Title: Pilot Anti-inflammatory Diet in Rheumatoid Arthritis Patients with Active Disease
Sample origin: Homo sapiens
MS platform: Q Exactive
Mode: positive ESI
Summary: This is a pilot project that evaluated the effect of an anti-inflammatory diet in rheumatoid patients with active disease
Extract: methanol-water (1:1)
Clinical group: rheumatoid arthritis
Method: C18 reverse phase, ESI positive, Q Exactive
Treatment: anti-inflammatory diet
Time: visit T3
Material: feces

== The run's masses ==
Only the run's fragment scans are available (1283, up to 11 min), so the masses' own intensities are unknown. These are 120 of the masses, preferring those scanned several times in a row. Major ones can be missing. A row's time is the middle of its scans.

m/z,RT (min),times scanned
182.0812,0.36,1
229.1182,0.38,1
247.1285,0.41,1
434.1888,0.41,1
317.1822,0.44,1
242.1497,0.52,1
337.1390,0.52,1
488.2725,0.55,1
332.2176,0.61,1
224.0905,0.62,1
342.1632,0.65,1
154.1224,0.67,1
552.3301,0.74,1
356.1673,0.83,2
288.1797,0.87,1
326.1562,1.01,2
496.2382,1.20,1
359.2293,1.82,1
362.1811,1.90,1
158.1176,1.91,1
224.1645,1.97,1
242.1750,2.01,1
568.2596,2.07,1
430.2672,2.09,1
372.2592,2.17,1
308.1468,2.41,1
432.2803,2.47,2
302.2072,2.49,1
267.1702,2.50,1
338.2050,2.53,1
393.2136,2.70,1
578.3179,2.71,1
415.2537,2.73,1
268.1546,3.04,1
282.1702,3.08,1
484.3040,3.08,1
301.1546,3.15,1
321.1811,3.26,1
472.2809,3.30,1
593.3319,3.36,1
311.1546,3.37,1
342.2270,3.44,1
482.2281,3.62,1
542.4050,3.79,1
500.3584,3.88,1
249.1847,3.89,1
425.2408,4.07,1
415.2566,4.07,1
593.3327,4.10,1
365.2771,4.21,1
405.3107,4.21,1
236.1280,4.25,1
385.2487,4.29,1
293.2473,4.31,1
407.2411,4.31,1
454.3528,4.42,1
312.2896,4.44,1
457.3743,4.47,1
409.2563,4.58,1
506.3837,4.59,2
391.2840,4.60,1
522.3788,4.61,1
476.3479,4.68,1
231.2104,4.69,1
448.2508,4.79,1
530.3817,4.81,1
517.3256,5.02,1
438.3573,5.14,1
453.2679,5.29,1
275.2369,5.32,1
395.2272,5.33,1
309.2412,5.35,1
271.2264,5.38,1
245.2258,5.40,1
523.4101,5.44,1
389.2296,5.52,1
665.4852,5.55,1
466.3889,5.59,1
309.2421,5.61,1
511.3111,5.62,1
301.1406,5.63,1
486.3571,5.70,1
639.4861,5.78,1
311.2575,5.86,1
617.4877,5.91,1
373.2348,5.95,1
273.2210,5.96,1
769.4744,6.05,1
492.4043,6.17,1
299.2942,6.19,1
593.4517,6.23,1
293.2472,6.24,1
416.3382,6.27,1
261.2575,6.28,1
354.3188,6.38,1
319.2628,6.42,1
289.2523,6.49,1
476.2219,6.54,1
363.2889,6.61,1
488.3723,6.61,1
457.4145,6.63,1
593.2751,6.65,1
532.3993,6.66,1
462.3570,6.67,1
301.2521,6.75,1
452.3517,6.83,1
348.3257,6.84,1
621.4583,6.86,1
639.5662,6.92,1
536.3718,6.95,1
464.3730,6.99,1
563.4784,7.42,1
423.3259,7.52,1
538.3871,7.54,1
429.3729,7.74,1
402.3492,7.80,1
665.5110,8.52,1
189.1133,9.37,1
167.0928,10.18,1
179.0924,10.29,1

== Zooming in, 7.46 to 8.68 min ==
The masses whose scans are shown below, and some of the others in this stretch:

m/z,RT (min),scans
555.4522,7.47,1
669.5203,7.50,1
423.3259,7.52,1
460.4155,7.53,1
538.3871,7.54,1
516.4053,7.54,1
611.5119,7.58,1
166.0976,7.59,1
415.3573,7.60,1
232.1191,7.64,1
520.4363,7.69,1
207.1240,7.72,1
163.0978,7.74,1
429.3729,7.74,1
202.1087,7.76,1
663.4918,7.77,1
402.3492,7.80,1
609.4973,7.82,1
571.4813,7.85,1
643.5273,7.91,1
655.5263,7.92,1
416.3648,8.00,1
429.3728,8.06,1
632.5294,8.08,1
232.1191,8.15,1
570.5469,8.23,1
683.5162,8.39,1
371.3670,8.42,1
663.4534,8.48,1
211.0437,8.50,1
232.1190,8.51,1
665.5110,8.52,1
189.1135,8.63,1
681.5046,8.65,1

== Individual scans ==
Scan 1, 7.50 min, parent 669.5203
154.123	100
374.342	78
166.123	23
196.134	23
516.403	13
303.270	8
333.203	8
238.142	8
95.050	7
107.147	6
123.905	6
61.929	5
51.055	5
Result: Fragments with one fitting formula: 166.123 C10H16NO+, 154.123 C9H16NO+, 95.050 C6H7O+.

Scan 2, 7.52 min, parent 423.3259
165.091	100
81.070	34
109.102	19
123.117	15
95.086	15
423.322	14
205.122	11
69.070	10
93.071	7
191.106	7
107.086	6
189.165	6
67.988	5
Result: Ion formula C29H43O2+; adduct and structure open. Confidence 1.00. Class: Prenol lipids.
Peaks:
- 423.322 C29H43O2+ (precursor)
- 205.122 C13H17O2+
- 191.106 C12H15O2+
- 165.091 C10H13O2+
- 123.117 C9H15+
- 109.102 C8H13+
- 107.086 C8H11+
- 95.086 C7H11+
- 93.071 C7H9+
- 81.070 C6H9+
- 69.070 C5H9+

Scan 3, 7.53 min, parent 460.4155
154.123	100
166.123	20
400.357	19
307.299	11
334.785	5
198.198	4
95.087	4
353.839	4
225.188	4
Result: Best ion formula, uncertain: C30H54NO2+. Confidence 0.82.
Peaks:
- 400.357 C27H46NO+ (C3H8O lost)
- 166.123 C10H16NO+
- 154.123 C9H16NO+
- 95.087 C7H11+

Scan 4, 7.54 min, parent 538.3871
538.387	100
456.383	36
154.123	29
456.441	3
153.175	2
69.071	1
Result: Ion formula C32H53NNaO4+; adduct and structure open. This ion alone may not settle the call. Confidence 0.98.
Peaks:
- 538.387 C32H53NNaO4+ (precursor)
- 154.123 C9H16NO+

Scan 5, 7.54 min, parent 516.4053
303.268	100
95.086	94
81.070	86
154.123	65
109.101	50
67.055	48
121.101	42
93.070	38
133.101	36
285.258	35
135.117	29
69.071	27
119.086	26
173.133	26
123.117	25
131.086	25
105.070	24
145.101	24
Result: Ion formula C32H54NO4+; adduct and structure open. Confidence 1.00.
Peaks:
- 303.268 C21H35O+
- 285.258 C21H33+
- 173.133 C13H17+
- 154.123 C9H16NO+
- 145.101 C11H13+
- 135.117 C10H15+
- 133.101 C10H13+
- 131.086 C10H11+
- 123.117 C9H15+
- 121.101 C9H13+
- 119.086 C9H11+
- 109.101 C8H13+
- 105.070 C8H9+
- 95.086 C7H11+
- 93.070 C7H9+
- 81.070 C6H9+
- 69.071 C5H9+
- 67.055 C5H7+

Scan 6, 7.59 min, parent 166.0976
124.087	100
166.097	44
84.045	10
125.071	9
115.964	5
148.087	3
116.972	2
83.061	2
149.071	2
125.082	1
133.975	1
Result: C8H12N3O+; most likely C8H11N3O as [M+H]+. No structure assigned. Confidence 0.98.
Peaks:
- 166.097 C8H12N3O+ (precursor)
- 125.071 C6H9N2O+ (C2H3N lost)
- 124.087 C6H10N3+ (C2H2O lost)
- 84.045 C4H6NO+ (C4H6N2 lost)
Chance of each structure for C8H11N3O [M+H]+:
- N-(4,6-dimethylpyrimidin-2-yl)acetamide, CC(=O)Nc1nc(C)cc(C)n1 (0.05)
- N-(2,5-dimethylpyrimidin-4-yl)acetamide, CC(=O)Nc1nc(C)ncc1C (in silico) (0.05)
- none of these (0.90)

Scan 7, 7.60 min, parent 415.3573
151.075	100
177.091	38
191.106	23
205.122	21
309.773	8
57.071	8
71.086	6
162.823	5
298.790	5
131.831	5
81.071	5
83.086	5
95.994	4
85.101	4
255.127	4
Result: Ion formula C28H47O2+; adduct and structure open. Confidence 0.99.
Peaks:
- 205.122 C13H17O2+
- 191.106 C12H15O2+
- 177.091 C11H13O2+
- 151.075 C9H11O2+
- 85.101 C6H13+
- 83.086 C6H11+
- 81.071 C6H9+
- 71.086 C5H11+
- 57.071 C4H9+
Chance of each structure for C28H46O2 [M+H]+:
- CC(C)=CCCC(C)CCCC(C)CCCC1(C)CCc2cc(O)c(C)c(C)c2O1 (0.15)
- CC(C)=CCCC(C)CCCC(C)CCCC1(C)CCc2c(C)c(O)cc(C)c2O1 (0.07)
- none of these (0.78)

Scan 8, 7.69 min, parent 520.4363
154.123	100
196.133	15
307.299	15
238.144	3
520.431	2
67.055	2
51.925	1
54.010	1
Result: Tentative formulas, best first: C32H58NO4+, score 0.88. Under C32H58NO4+: peaks explained: 307.299 C21H39O+, 196.133 C11H18NO2+, 154.123 C9H16NO+.

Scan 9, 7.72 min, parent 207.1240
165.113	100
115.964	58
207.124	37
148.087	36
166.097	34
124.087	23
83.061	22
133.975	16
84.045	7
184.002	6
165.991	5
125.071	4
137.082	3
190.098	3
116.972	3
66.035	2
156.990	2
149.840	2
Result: Ion formula C10H15N4O+; adduct and structure open. Confidence 0.95.
Peaks:
- 207.124 C10H15N4O+ (precursor)
- 166.097 C8H12N3O+ (C2H3N lost)
- 165.113 C8H13N4+ (C2H2O lost)
- 148.087 C8H10N3+ (C2H5NO lost)
- 125.071 C6H9N2O+ (C4H6N2 lost)
- 124.087 C6H10N3+ (C4H5NO lost)
- 84.045 C4H6NO+
- 83.061 C4H7N2+

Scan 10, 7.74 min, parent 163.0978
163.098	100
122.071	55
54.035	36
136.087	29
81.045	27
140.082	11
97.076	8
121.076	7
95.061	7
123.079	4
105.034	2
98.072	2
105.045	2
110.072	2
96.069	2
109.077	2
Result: Ion formula C8H11N4+; adduct and structure open. Confidence 1.00.
Peaks:
- 163.098 C8H11N4+ (precursor)
- 136.087 C7H10N3+ (HCN lost)
- 122.071 C6H8N3+ (C2H3N lost)
- 121.076 C7H9N2+ (CH2N2 lost)
- 97.076 C5H9N2+ (C3H2N2 lost)
- 95.061 C5H7N2+ (C3H4N2 lost)
- 81.045 C4H5N2+ (C4H6N2 lost)
- 54.035 C3H4N+

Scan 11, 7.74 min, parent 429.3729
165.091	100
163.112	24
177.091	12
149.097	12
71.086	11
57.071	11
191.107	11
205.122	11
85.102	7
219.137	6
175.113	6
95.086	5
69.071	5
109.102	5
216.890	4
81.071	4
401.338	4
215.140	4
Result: Ion formula C29H49O2+; adduct and structure open. Confidence 0.98.
Peaks:
- 219.137 C14H19O2+
- 205.122 C13H17O2+
- 191.107 C12H15O2+
- 177.091 C11H13O2+
- 175.113 C12H15O+
- 165.091 C10H13O2+
- 163.112 C11H15O+
- 149.097 C10H13O+
- 109.102 C8H13+
- 95.086 C7H11+
- 85.102 C6H13+
- 71.086 C5H11+
- 69.071 C5H9+
- 57.071 C4H9+
Chance of each structure for C29H48O2 [M+H]+:
- Cc1c(C)c2c(c(C)c1O)CCC(C)(C=CCC(C)CCCC(C)CCCC(C)C)O2 (0.26)
- none of these (0.74)

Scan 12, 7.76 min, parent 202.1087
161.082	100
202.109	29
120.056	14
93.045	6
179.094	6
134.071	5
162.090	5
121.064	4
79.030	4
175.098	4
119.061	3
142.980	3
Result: Ion formula C10H12N5+; adduct and structure open. Confidence 1.00.
Peaks:
- 202.109 C10H12N5+ (precursor)
- 161.082 C8H9N4+ (C2H3N lost)
- 134.071 C7H8N3+ (C3H4N2 lost)
- 120.056 C6H6N3+ (C4H6N2 lost)
- 93.045 C5H5N2+
- 79.030 C4H3N2+

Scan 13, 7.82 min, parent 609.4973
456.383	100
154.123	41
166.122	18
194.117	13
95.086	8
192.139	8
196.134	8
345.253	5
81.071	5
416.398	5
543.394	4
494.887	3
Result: Tentative formulas, best first: C39H65N2O3+, score 0.23. Fragments with one fitting formula: 154.123 C9H16NO+, 95.086 C7H11+.

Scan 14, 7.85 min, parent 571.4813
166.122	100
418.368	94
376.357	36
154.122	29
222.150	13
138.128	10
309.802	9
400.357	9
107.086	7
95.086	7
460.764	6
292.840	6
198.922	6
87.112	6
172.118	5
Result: Tentative formulas, best first: C36H63N2O3+, score 0.16. Fragments with one fitting formula: 166.122 C10H16NO+, 138.128 C9H16N+, 107.086 C8H11+, 95.086 C7H11+.

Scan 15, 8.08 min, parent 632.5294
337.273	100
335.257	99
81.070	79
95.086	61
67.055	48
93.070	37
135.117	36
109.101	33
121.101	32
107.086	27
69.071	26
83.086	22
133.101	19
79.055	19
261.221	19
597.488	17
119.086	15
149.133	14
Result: Fragments with one fitting formula: 149.133 C11H17+, 135.117 C10H15+, 133.101 C10H13+, 121.101 C9H13+, 119.086 C9H11+, 109.101 C8H13+, 107.086 C8H11+, 95.086 C7H11+, 93.070 C7H9+, 83.086 C6H11+, 81.070 C6H9+, 69.071 C5H9+, 67.055 C5H7+.

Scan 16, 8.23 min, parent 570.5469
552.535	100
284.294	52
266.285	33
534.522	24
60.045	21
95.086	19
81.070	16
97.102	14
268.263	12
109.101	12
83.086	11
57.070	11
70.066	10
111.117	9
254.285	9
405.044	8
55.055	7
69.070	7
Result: C35H72NO4+; most likely C35H71NO4 as [M+H]+. No structure assigned. Confidence 0.96.
Peaks:
- 552.535 C35H70NO3+ (H2O lost)
- 284.294 C18H38NO+
- 268.263 C17H34NO+
- 266.285 C18H36N+
- 254.285 C17H36N+
- 111.117 C8H15+
- 109.101 C8H13+
- 97.102 C7H13+
- 95.086 C7H11+
- 83.086 C6H11+
- 81.070 C6H9+
- 70.066 C4H8N+
- 69.070 C5H9+
- 60.045 C2H6NO+
- 57.070 C4H9+
- 55.055 C4H7+

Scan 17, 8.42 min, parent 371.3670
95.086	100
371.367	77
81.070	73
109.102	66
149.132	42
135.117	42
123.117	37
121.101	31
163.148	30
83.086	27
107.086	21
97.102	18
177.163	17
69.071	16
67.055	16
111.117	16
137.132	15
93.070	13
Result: Ion formula C27H47+; adduct and structure open. Confidence 1.00.
Peaks:
- 371.367 C27H47+ (precursor)
- 177.163 C13H21+
- 163.148 C12H19+
- 149.132 C11H17+
- 137.132 C10H17+
- 135.117 C10H15+
- 123.117 C9H15+
- 121.101 C9H13+
- 111.117 C8H15+
- 109.102 C8H13+
- 107.086 C8H11+
- 97.102 C7H13+
- 95.086 C7H11+
- 93.070 C7H9+
- 83.086 C6H11+
- 81.070 C6H9+
- 69.071 C5H9+
- 67.055 C5H7+

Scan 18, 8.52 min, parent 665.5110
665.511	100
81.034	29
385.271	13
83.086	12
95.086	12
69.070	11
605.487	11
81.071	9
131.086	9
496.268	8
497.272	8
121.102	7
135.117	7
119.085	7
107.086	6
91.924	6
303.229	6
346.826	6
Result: Fragments with one fitting formula: 135.117 C10H15+, 131.086 C10H11+, 121.102 C9H13+, 119.085 C9H11+, 107.086 C8H11+, 95.086 C7H11+, 83.086 C6H11+, 81.071 C6H9+, 81.034 C5H5O+, 69.070 C5H9+.

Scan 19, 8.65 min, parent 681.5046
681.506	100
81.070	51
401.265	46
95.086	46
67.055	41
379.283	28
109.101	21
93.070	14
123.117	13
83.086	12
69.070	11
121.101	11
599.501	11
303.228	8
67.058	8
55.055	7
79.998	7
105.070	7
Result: Fragments with one fitting formula: 123.117 C9H15+, 121.101 C9H13+, 109.101 C8H13+, 105.070 C8H9+, 95.086 C7H11+, 93.070 C7H9+, 83.086 C6H11+, 81.070 C6H9+, 69.070 C5H9+.

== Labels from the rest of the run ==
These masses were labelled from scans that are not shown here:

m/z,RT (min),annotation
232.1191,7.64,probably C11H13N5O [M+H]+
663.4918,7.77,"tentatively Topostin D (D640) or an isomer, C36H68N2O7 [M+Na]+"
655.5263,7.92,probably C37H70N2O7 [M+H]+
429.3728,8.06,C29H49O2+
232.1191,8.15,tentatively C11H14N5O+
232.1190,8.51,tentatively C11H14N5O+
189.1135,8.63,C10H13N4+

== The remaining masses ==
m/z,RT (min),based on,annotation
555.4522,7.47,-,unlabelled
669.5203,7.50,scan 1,unlabelled
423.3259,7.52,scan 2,C29H43O2+
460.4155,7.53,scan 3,tentatively C30H54NO2+
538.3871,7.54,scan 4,probably C32H53NNaO4+
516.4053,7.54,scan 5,C32H54NO4+
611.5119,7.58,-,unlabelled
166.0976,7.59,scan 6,probably C8H11N3O [M+H]+
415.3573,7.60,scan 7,C28H47O2+
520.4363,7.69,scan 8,unlabelled
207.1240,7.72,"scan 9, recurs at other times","C10H15N4O+ (perhaps background, or a peak's tail)"
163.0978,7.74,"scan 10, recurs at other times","C8H11N4+ (perhaps background, or a peak's tail)"
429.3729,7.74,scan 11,C29H49O2+
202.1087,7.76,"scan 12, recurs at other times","C10H12N5+ (perhaps background, or a peak's tail)"
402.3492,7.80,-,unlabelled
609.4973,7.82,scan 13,unlabelled
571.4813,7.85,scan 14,unlabelled
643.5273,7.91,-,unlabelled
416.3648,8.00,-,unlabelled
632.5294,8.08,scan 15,unlabelled
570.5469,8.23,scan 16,probably C35H71NO4 [M+H]+
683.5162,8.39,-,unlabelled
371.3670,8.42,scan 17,C27H47+
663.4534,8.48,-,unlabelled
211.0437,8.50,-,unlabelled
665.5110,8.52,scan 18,unlabelled
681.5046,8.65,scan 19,unlabelled